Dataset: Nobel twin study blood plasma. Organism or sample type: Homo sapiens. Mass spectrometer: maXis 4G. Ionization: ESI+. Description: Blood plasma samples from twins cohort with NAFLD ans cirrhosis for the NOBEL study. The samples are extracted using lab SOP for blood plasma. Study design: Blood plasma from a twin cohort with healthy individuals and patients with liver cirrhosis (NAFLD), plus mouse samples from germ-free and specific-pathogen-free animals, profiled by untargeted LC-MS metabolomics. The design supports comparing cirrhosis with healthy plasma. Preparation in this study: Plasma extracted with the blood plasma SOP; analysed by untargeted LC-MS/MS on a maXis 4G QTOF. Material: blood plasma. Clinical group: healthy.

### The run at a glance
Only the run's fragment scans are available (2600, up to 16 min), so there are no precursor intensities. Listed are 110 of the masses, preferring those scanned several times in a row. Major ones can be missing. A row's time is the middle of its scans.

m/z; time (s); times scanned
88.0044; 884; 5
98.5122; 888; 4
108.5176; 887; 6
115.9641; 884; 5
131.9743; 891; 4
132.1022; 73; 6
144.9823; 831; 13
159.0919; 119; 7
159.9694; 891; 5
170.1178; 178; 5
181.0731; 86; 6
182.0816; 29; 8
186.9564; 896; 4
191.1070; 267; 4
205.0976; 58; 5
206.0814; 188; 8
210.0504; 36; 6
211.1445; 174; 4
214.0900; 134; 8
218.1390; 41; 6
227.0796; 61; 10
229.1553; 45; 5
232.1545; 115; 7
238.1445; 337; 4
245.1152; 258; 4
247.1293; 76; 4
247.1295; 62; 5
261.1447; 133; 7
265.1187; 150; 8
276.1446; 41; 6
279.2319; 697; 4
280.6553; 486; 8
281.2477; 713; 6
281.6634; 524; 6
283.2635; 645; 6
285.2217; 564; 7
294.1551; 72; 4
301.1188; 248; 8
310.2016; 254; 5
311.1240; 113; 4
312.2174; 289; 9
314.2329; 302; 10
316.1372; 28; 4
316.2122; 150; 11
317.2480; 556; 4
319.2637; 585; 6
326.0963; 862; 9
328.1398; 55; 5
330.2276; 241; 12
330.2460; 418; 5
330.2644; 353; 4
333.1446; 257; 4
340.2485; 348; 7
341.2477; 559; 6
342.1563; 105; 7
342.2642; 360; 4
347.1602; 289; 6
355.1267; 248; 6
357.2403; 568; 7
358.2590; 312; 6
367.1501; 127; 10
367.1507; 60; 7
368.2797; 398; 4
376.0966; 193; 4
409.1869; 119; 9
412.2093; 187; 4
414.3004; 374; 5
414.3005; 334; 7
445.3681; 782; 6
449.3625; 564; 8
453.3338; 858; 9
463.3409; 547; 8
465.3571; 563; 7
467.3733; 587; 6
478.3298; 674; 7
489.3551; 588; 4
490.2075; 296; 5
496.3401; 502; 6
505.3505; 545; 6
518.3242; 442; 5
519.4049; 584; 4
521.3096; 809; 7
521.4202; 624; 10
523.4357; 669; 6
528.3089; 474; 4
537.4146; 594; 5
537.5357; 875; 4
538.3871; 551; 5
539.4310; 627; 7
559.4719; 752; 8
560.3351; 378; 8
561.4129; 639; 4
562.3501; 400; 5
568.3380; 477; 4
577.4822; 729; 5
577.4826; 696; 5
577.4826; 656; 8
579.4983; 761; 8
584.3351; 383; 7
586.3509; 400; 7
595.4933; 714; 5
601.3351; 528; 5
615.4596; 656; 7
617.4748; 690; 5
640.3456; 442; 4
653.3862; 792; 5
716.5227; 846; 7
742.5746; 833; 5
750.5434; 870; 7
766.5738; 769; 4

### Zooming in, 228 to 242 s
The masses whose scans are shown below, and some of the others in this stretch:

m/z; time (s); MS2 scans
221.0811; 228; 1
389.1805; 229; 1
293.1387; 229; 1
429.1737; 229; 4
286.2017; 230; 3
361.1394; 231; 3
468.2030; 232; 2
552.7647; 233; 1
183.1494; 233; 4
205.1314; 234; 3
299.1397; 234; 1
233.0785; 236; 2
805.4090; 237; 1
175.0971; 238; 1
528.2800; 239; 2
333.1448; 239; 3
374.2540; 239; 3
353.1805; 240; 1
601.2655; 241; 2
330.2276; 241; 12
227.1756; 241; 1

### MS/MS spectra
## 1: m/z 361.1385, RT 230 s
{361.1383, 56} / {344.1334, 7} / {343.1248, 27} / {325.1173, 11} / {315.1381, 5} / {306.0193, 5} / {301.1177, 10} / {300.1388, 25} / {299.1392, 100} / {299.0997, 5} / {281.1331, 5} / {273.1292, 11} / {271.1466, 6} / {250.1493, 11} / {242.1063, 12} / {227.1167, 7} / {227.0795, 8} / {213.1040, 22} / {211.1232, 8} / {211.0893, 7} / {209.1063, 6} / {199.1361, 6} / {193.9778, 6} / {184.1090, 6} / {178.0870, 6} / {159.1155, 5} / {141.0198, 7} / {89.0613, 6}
Best ion formula, uncertain: C18H21N2O6+. A better scan would help confirm this. Confidence 0.82.
Assigned peaks:
m/z 361.1383 C18H21N2O6+ (precursor)
m/z 325.1173 C18H17N2O4+
m/z 301.1177 C16H17N2O4+
m/z 299.1392 C17H19N2O3+
m/z 211.1232 C14H15N2+
m/z 178.0870 C10H12NO2+

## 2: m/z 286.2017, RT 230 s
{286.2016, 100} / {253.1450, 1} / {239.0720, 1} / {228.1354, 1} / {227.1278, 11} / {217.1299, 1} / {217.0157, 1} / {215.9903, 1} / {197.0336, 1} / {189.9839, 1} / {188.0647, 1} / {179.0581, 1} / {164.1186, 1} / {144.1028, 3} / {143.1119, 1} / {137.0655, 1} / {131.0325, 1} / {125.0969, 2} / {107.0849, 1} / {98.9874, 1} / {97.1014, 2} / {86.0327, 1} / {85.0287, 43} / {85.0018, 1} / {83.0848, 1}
Composition C15H28NO4+; not identified further. Confidence 1.00. Class: Fatty Acyls.
Assigned peaks:
m/z 286.2016 C15H28NO4+ (precursor)
m/z 227.1278 C12H19O4+
m/z 144.1028 C7H14NO2+
m/z 125.0969 C8H13O+
m/z 97.1014 C7H13+
m/z 85.0287 C4H5O2+

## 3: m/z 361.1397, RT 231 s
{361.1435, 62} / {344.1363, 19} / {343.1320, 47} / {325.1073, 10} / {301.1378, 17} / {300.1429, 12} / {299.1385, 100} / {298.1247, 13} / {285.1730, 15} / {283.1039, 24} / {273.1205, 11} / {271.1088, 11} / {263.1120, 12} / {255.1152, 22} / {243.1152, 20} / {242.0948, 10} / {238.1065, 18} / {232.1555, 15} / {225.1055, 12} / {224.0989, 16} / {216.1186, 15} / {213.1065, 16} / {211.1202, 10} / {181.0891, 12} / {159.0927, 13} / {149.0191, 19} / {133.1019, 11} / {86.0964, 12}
Small ions: 133.1019 C10H13+, 86.0964 C5H12N+. Formula: undetermined. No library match.

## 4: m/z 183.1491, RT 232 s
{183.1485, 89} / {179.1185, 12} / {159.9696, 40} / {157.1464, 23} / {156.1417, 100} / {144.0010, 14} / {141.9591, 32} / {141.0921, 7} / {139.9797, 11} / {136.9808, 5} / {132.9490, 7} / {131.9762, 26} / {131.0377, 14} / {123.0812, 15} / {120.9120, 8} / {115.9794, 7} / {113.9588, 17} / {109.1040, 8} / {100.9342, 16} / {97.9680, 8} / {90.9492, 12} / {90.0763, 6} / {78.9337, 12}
C10H19N2O+; most likely C10H18N2O as [M+H]+. No structure assigned. Some main peaks are unassigned, so the spectrum may be mixed.

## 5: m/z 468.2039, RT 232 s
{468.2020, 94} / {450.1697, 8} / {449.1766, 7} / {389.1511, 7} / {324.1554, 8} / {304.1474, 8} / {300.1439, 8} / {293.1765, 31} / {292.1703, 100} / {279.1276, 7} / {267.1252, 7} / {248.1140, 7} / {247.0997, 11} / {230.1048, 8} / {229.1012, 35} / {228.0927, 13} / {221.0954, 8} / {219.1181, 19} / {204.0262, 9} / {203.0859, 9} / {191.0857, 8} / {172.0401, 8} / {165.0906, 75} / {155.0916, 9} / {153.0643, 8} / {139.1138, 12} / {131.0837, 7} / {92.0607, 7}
Composition C26H30NO7+; not identified further. A better scan would help confirm this. Confidence 0.92.
Assigned peaks:
m/z 468.2020 C26H30NO7+ (precursor)
m/z 300.1439 C14H22NO6+
m/z 292.1703 C20H22NO+
m/z 248.1140 C10H18NO6+
m/z 247.0997 C17H13NO+•
m/z 229.1012 C18H13+
m/z 228.0927 C18H12+•
m/z 221.0954 C16H13O+
m/z 203.0859 C16H11+
m/z 191.0857 C15H11+
m/z 172.0401 C10H6NO2+
m/z 165.0906 C10H13O2+

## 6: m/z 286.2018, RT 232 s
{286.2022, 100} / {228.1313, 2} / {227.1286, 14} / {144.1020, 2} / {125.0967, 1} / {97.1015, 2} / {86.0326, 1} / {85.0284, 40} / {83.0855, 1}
Composition C15H28NO4+; not identified further. Confidence 1.00. Class: Fatty Acyls.
Assigned peaks:
m/z 286.2022 C15H28NO4+ (precursor)
m/z 227.1286 C12H19O4+
m/z 144.1020 C7H14NO2+
m/z 97.1015 C7H13+
m/z 85.0284 C4H5O2+

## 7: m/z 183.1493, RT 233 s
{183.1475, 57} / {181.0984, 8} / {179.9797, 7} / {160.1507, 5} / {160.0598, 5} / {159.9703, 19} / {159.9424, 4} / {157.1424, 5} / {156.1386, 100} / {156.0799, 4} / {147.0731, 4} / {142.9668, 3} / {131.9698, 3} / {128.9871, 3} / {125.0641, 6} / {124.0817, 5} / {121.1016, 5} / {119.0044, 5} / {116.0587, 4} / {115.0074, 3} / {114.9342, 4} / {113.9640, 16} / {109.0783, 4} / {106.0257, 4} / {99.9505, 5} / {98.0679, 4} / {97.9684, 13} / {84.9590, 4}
Mass differences fit HCN to 156.1386. Small ions: 156.1386 C9H18NO+, 121.1016 C9H13+. Formula: undetermined. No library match.

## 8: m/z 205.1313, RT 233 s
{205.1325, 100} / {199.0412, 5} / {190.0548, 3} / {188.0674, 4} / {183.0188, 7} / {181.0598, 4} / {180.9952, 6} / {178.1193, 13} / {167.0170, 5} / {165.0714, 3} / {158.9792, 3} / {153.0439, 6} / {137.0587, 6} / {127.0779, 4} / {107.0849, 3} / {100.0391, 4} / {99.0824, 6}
Elutes with scan 4, and together they fit one molecule, C10H18N2O, as [M+H]+ there and [M+Na]+ here. That would make the ion C10H18N2NaO+.

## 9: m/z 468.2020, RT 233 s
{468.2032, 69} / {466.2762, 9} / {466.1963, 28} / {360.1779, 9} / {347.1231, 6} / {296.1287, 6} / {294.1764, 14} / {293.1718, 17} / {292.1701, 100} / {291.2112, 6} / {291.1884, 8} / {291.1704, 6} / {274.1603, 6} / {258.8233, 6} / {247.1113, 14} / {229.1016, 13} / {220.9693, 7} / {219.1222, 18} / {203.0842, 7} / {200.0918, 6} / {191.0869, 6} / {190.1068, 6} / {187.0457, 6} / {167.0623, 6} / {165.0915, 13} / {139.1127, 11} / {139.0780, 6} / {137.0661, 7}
Composition C26H30NO7+; not identified further. Confidence 0.95.
Assigned peaks:
m/z 296.1287 C18H18NO3+
m/z 292.1701 C20H22NO+
m/z 291.2112 C22H27+
m/z 274.1603 C20H20N+
m/z 247.1113 C18H15O+
m/z 229.1016 C18H13+
m/z 219.1222 C10H19O5+
m/z 200.0918 C9H14NO4+
m/z 190.1068 C8H16NO4+
m/z 165.0915 C10H13O2+
m/z 139.1127 C9H15O+

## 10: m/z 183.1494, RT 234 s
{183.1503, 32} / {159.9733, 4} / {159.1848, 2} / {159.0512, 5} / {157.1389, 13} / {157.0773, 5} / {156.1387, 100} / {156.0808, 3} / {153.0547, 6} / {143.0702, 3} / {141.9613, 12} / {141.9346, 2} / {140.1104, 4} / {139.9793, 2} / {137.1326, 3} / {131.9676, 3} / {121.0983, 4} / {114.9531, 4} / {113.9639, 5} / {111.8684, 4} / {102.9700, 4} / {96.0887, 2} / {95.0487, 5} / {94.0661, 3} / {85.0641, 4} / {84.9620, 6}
C10H19N2O+; most likely C10H18N2O as [M+H]+. No structure assigned. A better scan would help confirm this. Confidence 0.86.
Assigned peaks:
m/z 183.1503 C10H19N2O+ (precursor)
m/z 156.1387 C9H18NO+
m/z 95.0487 C6H7O+

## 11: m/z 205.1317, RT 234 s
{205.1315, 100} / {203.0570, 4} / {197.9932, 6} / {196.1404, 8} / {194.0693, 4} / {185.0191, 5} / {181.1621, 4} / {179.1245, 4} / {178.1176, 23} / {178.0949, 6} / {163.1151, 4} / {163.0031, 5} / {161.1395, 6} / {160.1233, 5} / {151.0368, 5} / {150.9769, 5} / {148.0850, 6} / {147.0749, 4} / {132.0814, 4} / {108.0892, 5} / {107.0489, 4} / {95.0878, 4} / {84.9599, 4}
Elutes with scan 4, and the two masses fit one molecule, C10H18N2O, as [M+H]+ there and [M+Na]+ here. That would make the ion C10H18N2NaO+.

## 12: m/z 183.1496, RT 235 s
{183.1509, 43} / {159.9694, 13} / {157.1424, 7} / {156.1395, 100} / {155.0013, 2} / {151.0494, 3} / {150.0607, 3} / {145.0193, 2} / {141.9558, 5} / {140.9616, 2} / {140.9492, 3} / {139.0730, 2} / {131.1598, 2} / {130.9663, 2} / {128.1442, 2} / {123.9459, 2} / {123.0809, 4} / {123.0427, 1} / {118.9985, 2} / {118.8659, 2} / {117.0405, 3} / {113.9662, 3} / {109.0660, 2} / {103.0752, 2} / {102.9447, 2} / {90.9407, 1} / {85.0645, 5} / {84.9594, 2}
Composition C10H19N2O+; not identified further. A better scan would help confirm this.

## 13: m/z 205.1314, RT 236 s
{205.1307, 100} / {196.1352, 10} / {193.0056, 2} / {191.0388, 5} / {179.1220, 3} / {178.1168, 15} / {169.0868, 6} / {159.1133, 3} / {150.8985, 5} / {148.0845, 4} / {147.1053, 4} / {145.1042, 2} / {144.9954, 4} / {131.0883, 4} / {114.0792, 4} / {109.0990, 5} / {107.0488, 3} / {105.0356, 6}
Comes out with scan 4, and together they fit one molecule, C10H18N2O, as [M+H]+ there and [M+Na]+ here. That would make the ion C10H18N2NaO+.

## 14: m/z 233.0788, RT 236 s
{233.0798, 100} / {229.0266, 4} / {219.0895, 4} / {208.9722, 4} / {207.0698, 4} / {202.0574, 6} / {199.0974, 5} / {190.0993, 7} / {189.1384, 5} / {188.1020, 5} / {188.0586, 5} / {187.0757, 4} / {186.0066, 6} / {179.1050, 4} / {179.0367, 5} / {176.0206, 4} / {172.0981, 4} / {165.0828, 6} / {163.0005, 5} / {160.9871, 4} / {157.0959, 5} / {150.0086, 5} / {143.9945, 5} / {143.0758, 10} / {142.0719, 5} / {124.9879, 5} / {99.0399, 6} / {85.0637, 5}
Best ion formula, uncertain: C11H14NaO4+. This ion alone may not settle the call.

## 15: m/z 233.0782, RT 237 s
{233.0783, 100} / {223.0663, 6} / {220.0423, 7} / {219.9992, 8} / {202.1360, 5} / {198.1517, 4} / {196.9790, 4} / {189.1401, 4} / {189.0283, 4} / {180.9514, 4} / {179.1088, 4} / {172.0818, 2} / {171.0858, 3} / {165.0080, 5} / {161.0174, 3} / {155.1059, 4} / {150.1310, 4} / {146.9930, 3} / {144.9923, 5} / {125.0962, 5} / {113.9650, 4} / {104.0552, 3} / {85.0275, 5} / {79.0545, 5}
Best ion formula, uncertain: C11H14NaO4+. This ion alone may not settle the call.

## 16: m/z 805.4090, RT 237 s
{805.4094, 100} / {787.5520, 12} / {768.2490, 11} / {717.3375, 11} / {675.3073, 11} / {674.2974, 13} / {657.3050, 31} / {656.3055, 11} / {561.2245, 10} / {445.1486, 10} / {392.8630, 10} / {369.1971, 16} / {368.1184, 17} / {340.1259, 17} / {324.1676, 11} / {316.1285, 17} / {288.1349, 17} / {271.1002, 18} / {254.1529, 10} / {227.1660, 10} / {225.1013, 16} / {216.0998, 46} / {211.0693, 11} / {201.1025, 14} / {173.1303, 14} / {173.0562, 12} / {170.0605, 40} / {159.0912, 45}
Small ions: 173.0562 C6H9N2O4+, 159.0912 C10H11N2+. Often a marker: 159.0912 (tryptophan immonium); isomers are possible. Formula: undetermined. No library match.

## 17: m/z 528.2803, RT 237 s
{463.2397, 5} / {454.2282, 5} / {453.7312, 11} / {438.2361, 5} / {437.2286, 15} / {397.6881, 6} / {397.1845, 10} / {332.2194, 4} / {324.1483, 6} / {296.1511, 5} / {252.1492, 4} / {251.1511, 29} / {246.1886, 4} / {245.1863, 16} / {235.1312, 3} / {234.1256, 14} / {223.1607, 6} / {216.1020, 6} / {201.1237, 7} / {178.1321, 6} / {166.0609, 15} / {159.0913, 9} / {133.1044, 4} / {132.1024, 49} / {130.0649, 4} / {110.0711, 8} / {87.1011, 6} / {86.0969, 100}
Small ions: 159.0913 C10H11N2+, 132.1024 C6H14NO2+, 110.0711 C5H8N3+, 86.0969 C5H12N+. Often a marker: 86.0969 (leucine or isoleucine immonium); isomers are possible. Formula: undetermined. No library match.

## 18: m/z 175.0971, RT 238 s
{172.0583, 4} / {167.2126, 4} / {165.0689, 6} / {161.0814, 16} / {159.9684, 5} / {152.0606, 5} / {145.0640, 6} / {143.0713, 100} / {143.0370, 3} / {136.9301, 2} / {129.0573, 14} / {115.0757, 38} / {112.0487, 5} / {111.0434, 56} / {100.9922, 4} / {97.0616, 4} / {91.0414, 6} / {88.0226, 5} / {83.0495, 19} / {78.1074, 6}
Tentatively Dimethyl adipate, COC(=O)CCCCC(=O)OC (C8H14O4, [M+H]+). A better scan would help confirm this. Confidence 0.64.
Assigned peaks:
m/z 161.0814 C7H13O4+
m/z 143.0713 C7H11O3+
m/z 115.0757 C6H11O2+
m/z 111.0434 C6H7O2+
m/z 83.0495 C5H7O+
Structure candidates for C8H14O4 [M+H]+, most likely first:
Dimethyl adipate, COC(=O)CCCCC(=O)OC, p=0.64
something else, p=0.36

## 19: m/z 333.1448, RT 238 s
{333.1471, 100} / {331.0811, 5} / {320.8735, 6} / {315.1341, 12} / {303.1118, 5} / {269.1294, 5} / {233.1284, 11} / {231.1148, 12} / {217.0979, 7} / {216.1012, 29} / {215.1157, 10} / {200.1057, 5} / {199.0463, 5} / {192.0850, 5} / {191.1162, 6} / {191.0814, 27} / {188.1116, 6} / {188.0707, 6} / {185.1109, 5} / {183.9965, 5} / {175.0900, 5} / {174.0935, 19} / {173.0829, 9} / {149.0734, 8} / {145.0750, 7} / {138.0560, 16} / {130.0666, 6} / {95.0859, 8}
Mass differences fit H2O to 315.1341, CH2O2 + H2O to 269.1294, C8H13NO5 to 130.0666. Small ions: 95.0859 C7H11+. Formula: undetermined. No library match.

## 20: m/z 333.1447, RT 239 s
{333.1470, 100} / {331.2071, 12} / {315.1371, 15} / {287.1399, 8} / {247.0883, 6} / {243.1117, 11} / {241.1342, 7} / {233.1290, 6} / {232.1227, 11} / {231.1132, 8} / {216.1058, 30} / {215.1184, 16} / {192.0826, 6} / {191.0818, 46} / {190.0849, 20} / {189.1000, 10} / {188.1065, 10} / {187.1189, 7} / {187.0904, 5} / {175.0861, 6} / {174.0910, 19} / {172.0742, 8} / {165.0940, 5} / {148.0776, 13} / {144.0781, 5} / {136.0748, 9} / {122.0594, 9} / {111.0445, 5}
Mass differences fit CH2O2 to 287.1399. Small ions: 111.0445 C6H7O2+. Formula: undetermined. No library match.

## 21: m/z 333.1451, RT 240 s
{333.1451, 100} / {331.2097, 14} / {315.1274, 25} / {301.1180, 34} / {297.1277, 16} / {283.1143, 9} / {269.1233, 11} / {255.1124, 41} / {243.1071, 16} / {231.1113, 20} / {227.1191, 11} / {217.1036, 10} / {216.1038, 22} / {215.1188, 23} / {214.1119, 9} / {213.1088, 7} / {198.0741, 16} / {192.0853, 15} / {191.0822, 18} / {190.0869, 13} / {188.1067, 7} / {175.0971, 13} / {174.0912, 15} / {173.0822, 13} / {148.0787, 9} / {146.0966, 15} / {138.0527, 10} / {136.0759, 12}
Best ion formula, uncertain: C17H21N2O5+.

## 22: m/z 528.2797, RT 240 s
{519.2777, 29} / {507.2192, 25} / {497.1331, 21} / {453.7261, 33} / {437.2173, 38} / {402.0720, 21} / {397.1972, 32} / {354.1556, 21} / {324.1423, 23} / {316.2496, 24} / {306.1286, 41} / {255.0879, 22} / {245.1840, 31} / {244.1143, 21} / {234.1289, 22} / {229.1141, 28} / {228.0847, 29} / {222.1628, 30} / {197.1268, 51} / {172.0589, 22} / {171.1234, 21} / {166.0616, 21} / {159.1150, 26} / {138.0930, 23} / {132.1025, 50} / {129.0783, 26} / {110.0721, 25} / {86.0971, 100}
Mass differences fit C3H9NO2 to 437.2173. Small ions: 132.1025 C6H14NO2+, 86.0971 C5H12N+. Often a marker: 86.0971 (leucine or isoleucine immonium); isomers are possible. Formula: undetermined. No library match.

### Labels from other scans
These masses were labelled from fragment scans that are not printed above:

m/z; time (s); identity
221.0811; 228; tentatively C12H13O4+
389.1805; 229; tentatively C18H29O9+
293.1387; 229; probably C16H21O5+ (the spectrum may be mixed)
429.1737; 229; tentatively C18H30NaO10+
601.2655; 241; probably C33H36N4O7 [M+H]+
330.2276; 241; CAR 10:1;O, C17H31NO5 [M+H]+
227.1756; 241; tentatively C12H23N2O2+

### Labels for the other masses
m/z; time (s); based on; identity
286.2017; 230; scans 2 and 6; C15H28NO4+
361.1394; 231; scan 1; tentatively C18H21N2O6+
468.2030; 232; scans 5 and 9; probably C26H30NO7+
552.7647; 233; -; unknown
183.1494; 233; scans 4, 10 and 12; probably C10H18N2O [M+H]+ (the spectrum may be mixed)
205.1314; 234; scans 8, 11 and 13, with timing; probably [M+Na]+ of the molecule that gives 183.1494 (C10H18N2O)
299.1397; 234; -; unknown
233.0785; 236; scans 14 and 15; tentatively C11H14NaO4+
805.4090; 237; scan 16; unknown
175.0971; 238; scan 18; tentatively Dimethyl adipate, C8H14O4 [M+H]+, usually a lab contaminant
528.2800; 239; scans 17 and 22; unknown
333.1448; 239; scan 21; tentatively C17H21N2O5+
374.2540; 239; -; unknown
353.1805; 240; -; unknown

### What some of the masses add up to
- At 233 s, 2 masses probably come from one molecule, C10H18N2O: 183.1494 [M+H]+ and 205.1314 [M+Na]+.